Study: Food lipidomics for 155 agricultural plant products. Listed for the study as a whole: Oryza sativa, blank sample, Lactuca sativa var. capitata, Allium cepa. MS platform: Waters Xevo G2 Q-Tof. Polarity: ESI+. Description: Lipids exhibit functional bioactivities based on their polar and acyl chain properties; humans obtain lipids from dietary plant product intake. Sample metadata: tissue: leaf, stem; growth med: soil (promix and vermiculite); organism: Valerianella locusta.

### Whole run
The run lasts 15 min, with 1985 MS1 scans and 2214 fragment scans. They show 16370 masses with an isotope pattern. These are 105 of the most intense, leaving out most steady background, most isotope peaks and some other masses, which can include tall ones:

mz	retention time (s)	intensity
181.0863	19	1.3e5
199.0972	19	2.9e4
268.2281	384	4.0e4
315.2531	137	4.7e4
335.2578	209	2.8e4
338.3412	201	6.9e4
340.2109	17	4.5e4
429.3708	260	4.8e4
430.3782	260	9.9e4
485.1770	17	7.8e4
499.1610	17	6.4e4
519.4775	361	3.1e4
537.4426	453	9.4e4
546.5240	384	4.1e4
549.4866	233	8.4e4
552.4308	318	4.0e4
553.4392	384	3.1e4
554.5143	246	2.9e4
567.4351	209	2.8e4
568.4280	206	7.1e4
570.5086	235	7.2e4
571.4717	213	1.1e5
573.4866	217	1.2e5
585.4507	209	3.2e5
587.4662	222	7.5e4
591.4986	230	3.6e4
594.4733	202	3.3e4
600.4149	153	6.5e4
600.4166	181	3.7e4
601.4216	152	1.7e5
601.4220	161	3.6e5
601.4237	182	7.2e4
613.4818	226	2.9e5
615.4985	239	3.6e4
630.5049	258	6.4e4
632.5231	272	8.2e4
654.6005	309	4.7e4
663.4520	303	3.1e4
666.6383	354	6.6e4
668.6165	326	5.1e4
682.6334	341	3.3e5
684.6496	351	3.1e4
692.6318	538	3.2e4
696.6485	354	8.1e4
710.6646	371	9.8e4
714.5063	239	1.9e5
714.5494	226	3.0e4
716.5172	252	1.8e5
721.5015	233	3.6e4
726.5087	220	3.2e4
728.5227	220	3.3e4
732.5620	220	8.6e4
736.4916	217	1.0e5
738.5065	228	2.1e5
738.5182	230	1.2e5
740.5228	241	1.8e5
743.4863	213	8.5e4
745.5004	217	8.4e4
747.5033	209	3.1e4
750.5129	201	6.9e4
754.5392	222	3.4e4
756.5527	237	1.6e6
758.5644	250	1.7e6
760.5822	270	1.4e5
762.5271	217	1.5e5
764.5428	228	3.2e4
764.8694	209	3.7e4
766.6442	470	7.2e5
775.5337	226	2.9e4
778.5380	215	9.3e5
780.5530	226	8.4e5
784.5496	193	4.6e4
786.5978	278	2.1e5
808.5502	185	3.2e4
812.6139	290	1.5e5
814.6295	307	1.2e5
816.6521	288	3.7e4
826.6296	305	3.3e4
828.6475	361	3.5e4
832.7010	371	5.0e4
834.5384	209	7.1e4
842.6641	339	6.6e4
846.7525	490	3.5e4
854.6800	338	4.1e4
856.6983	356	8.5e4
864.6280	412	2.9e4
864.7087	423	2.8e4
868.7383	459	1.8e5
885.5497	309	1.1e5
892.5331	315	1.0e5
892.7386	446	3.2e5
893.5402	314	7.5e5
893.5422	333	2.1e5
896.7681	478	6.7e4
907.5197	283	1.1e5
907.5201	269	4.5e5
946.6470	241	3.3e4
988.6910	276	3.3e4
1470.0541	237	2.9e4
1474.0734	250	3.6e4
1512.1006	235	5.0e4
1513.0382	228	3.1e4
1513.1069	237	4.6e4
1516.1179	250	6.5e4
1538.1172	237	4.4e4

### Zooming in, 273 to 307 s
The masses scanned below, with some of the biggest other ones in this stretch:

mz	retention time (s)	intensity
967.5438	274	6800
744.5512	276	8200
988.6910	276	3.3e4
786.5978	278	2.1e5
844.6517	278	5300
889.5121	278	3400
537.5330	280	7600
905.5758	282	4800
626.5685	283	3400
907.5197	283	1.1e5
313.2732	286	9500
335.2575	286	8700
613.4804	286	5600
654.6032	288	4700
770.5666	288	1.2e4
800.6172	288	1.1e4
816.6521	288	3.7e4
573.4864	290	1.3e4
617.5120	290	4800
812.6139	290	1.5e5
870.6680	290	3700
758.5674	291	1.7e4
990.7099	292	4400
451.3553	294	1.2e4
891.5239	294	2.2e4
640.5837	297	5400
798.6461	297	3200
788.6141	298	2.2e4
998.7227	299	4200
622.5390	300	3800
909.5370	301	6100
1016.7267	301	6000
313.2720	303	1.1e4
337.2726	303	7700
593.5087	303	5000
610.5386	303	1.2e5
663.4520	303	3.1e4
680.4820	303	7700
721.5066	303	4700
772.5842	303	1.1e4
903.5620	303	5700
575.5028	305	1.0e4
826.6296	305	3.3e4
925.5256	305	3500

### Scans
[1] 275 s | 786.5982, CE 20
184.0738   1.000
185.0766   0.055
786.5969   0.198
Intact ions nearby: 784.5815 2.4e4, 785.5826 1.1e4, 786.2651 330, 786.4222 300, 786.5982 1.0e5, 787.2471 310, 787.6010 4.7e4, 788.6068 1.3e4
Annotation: Composition C44H85NO8P+; not identified further. (p = 0.98). Class: Glycerophospholipids. A better scan would help confirm this.
Fragment ions: m/z 184.0738 C5H15NO4P+; m/z 786.5969 precursor

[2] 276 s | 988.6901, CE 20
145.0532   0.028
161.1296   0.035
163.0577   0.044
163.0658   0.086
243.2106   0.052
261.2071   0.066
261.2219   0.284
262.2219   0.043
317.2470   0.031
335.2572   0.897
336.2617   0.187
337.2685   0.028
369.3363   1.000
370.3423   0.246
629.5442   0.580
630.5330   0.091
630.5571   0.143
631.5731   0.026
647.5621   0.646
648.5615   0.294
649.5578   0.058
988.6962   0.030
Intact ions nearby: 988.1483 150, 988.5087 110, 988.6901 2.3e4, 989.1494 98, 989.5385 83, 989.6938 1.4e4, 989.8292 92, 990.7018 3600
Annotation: DGDG 18:3_20:0, C53H94O15, [M+NH4]+; digalactosyldiacylglycerol by its class-specific fragments.
Fragment ions: m/z 243.2106 C18H27+; m/z 261.2071 C14H29O4+; m/z 261.2219 C18H29O+; m/z 335.2572 C21H35O3+; m/z 369.3363 C23H45O3+; m/z 630.5330 C36H72NO7+; m/z 630.5571 C41H74O4+•; m/z 647.5621 C41H75O5+; m/z 649.5578 C37H77O8+; m/z 988.6962 precursor

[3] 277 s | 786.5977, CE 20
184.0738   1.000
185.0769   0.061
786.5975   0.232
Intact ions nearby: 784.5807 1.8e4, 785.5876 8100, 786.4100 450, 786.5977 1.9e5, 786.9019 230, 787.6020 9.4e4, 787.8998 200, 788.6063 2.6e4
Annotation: Composition C44H85NO8P+; not identified further. (p = 0.98). Class: Glycerophospholipids. A better scan would help confirm this.
Fragment ions: m/z 184.0738 C5H15NO4P+; m/z 786.5975 precursor

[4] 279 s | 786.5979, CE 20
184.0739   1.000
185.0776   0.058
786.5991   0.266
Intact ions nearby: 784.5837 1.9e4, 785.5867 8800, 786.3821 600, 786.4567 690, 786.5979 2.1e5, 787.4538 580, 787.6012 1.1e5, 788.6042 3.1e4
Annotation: Composition C44H85NO8P+; not identified further. (p = 0.98). Class: Glycerophospholipids. A better scan would help confirm this.
Fragment ions: m/z 184.0739 C5H15NO4P+; m/z 786.5991 precursor

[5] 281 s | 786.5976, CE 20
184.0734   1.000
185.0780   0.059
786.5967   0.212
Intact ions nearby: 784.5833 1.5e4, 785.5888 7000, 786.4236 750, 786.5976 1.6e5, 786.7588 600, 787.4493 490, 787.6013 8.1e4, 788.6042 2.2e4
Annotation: Composition C44H85NO8P+; not identified further. (p = 0.98). Class: Glycerophospholipids. A better scan would help confirm this.
Fragment ions: m/z 184.0734 C5H15NO4P+; m/z 786.5967 precursor

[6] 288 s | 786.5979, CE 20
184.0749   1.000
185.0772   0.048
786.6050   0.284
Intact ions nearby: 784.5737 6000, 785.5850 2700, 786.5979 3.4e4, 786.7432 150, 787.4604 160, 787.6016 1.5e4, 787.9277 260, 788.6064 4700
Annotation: Composition C44H85NO8P+; not identified further. (p = 0.97). Class: Glycerophospholipids. A better scan would help confirm this.
Fragment ions: m/z 184.0749 C12H10NO+; m/z 786.6050 precursor

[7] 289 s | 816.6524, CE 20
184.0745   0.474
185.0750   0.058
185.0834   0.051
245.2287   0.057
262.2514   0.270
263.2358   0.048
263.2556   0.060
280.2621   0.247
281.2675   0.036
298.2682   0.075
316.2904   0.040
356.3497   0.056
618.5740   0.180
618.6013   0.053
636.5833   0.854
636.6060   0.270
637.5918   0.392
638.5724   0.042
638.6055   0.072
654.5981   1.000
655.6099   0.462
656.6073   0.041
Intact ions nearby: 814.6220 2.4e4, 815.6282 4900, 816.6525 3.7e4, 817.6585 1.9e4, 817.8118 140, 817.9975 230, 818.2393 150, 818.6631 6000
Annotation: Mass differences fit C6H10O5 to 654.5981. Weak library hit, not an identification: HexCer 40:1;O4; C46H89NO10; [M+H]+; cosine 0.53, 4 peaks. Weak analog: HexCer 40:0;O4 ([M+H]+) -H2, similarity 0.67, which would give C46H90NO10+.

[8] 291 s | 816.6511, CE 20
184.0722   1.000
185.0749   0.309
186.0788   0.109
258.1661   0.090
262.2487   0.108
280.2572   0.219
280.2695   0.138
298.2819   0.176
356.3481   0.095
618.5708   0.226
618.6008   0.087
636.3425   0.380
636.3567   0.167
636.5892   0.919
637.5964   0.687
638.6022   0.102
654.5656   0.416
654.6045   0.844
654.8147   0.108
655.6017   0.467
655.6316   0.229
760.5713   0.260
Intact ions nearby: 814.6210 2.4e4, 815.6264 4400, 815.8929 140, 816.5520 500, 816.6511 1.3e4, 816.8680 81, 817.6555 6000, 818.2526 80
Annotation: Mass differences fit C6H10O5 to 654.6045, C6H12O6 to 636.5892.

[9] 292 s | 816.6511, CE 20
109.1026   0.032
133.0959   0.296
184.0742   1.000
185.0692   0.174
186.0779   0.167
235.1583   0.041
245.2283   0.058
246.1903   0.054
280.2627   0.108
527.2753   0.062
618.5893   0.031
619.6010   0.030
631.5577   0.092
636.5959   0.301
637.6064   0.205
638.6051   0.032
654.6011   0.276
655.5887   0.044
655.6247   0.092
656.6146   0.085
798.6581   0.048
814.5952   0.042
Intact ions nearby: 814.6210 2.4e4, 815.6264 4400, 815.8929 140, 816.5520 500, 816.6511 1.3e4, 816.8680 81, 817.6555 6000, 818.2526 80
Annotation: Mass differences fit C6H10O5 to 654.6011. Low-mass fragments fit 133.0959 C5H13N2O2+.

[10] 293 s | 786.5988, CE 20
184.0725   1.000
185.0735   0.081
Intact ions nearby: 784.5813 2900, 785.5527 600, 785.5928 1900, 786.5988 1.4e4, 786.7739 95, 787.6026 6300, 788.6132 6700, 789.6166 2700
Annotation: Composition C44H85NO8P+; not identified further. (p = 0.98). Class: Glycerophospholipids. A better scan would help confirm this.
Fragment ions: m/z 184.0725 C5H15NO4P+

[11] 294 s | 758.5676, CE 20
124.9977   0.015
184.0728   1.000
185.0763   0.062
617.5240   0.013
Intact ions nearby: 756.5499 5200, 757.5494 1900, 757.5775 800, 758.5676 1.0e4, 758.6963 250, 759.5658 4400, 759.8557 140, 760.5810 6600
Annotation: A weak lead: PC 34:2, C42H80NO8P, [M+H]+. (p = 0.54).
Fragment ions: m/z 184.0728 C5H15NO4P+

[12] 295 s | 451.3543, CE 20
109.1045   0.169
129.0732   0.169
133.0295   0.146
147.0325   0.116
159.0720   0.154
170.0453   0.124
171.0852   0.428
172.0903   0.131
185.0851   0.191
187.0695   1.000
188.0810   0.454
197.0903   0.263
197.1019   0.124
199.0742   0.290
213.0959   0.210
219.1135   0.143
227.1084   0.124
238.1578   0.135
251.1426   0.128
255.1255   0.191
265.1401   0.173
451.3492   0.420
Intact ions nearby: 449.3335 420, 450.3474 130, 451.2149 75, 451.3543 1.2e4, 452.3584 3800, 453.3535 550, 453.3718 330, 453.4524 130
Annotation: Best ion formula, uncertain: C29H48NaO2+. This ion alone may not settle the call. Some main peaks are unassigned, so the spectrum may be mixed.

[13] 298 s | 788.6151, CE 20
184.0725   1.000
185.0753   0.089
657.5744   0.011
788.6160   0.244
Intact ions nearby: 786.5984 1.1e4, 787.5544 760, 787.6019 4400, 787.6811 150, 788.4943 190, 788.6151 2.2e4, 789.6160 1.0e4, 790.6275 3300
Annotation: Ion C44H87NO8P+, likely [M+H]+ of C44H86NO8P; structure open. (p = 0.84). Class: Glycerophospholipids.
Fragment ions: m/z 184.0725 C5H15NO4P+; m/z 788.6160 precursor

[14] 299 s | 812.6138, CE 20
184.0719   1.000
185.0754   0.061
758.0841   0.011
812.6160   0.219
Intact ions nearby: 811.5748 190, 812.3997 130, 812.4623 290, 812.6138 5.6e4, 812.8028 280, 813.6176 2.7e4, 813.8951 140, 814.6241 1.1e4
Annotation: Ion C46H87NO8P+, likely [M+H]+ of C46H86NO8P; structure open. (p = 0.81). Class: Glycerophospholipids.
Fragment ions: m/z 184.0719 C5H15NO4P+; m/z 812.6160 precursor

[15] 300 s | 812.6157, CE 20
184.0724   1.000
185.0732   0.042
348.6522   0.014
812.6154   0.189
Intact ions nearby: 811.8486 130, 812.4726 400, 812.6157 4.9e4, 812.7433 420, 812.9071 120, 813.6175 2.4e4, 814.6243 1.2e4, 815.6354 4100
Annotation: Ion C46H87NO8P+, likely [M+H]+ of C46H86NO8P; structure open. (p = 0.81). Class: Glycerophospholipids.
Fragment ions: m/z 184.0724 C5H15NO4P+; m/z 812.6154 precursor

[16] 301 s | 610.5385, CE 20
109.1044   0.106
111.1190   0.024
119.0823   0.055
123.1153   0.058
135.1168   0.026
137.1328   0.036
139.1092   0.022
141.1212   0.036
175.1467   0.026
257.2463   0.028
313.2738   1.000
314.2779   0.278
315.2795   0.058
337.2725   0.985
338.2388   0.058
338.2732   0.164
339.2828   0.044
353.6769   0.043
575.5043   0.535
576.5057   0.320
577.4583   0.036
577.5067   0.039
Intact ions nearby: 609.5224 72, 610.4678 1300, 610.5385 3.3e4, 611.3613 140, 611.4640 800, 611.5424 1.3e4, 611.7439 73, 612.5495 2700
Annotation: The fragments point to diacylglycerol: DG 16:0_18:2, C37H68O5, [M+NH4]+. Chain lengths come from the fragments; sn-positions and double-bond positions are open.
Fragment ions: m/z 313.2738 C19H37O3+; m/z 337.2725 C21H37O3+; m/z 575.5043 C37H67O4+ (loss of H2O + NH3)

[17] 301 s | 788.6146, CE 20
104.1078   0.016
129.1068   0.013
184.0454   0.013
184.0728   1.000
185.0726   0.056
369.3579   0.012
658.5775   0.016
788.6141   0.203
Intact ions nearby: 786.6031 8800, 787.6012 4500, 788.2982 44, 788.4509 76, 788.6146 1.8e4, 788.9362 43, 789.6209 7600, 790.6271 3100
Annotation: Fragments are those of a phosphatidylcholine. Mass fits PC 36:1, C44H86NO8P, as [M+H]+. Sum composition; the individual chains are not resolved.
Fragment ions: m/z 184.0728 C5H15NO4P+; m/z 788.6141 precursor

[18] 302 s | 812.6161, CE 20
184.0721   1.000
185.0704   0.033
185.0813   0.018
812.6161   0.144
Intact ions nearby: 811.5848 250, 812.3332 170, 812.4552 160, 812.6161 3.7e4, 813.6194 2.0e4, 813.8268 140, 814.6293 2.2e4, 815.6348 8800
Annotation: Ion C46H87NO8P+, likely [M+H]+ of C46H86NO8P; structure open. (p = 0.88). Class: Glycerophospholipids.
Fragment ions: m/z 184.0721 C5H15NO4P+; m/z 812.6161 precursor

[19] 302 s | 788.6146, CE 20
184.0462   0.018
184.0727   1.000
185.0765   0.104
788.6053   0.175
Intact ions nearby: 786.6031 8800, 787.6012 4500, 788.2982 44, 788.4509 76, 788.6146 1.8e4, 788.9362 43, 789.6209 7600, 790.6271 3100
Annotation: Ion C44H87NO8P+, likely [M+H]+ of C44H86NO8P; structure open. (p = 0.88). Class: Glycerophospholipids.
Fragment ions: m/z 184.0727 C5H15NO4P+

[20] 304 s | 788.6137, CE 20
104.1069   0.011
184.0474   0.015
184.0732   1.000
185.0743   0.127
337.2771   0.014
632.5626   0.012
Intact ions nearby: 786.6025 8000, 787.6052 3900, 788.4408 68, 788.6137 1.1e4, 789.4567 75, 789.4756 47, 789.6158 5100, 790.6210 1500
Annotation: [M+H]+ of PC 36:1, C44H86NO8P (rule-based lipid annotation).
Fragment ions: m/z 184.0732 C5H15NO4P+

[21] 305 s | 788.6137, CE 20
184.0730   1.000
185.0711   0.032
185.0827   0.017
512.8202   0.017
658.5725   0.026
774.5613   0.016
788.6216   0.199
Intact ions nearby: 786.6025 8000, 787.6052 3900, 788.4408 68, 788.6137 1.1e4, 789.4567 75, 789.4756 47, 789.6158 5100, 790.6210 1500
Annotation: PC 36:1, C44H86NO8P, [M+H]+; phosphatidylcholine by its class-specific fragments. Sum composition; the individual chains are not resolved.
Fragment ions: m/z 184.0730 C5H15NO4P+; m/z 788.6216 precursor

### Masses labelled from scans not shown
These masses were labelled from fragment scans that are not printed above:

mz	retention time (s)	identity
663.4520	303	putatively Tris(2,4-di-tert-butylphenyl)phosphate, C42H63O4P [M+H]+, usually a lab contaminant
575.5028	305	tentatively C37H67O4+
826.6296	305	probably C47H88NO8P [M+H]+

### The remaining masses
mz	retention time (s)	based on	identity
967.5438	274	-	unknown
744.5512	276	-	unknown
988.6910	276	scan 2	DGDG 18:3_20:0, C53H94O15 [M+NH4]+
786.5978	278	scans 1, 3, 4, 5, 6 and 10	probably C44H85NO8P+
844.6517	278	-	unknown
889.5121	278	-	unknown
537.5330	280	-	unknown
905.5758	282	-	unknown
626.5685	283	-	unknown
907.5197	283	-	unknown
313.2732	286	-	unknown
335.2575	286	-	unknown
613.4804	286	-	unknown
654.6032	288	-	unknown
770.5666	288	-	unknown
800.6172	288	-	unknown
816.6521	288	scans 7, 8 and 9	unknown
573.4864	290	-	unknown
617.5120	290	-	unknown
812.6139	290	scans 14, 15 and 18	probably C46H86NO8P [M+H]+
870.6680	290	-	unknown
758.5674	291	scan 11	tentatively PC 34:2, C42H80NO8P [M+H]+
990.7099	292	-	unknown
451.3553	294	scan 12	tentatively C29H48NaO2+ (the spectrum may be mixed)
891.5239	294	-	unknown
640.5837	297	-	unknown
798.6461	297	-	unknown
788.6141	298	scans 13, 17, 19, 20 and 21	PC 36:1, C44H86NO8P [M+H]+
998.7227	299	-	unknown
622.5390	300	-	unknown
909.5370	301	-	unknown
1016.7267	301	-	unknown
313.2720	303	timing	probably an in-source fragment of the molecule that gives 610.5386 (DG 16:0_18:2)
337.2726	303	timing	probably an in-source fragment of the molecule that gives 610.5386 (DG 16:0_18:2)
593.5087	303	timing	probably [M+H]+ of the molecule that gives 610.5386 (DG 16:0_18:2)
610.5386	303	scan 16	DG 16:0_18:2, C37H68O5 [M+NH4]+
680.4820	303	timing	probably [M+NH4]+ of the molecule that gives 663.4520 (putatively Tris(2,4-di-tert-butylphenyl)phosphate), usually a lab contaminant
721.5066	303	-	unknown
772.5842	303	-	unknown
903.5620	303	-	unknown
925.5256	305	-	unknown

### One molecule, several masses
- At 303 s, 4 masses probably come from one molecule, DG 16:0_18:2 (C37H68O5): 610.5386 [M+NH4]+, 593.5087 [M+H]+, 313.2720 fragment and 337.2726 fragment.
- At 303 s, 2 masses probably come from one molecule, putatively Tris(2,4-di-tert-butylphenyl)phosphate (C42H63O4P), usually a lab contaminant: 663.4520 [M+H]+ and 680.4820 [M+NH4]+.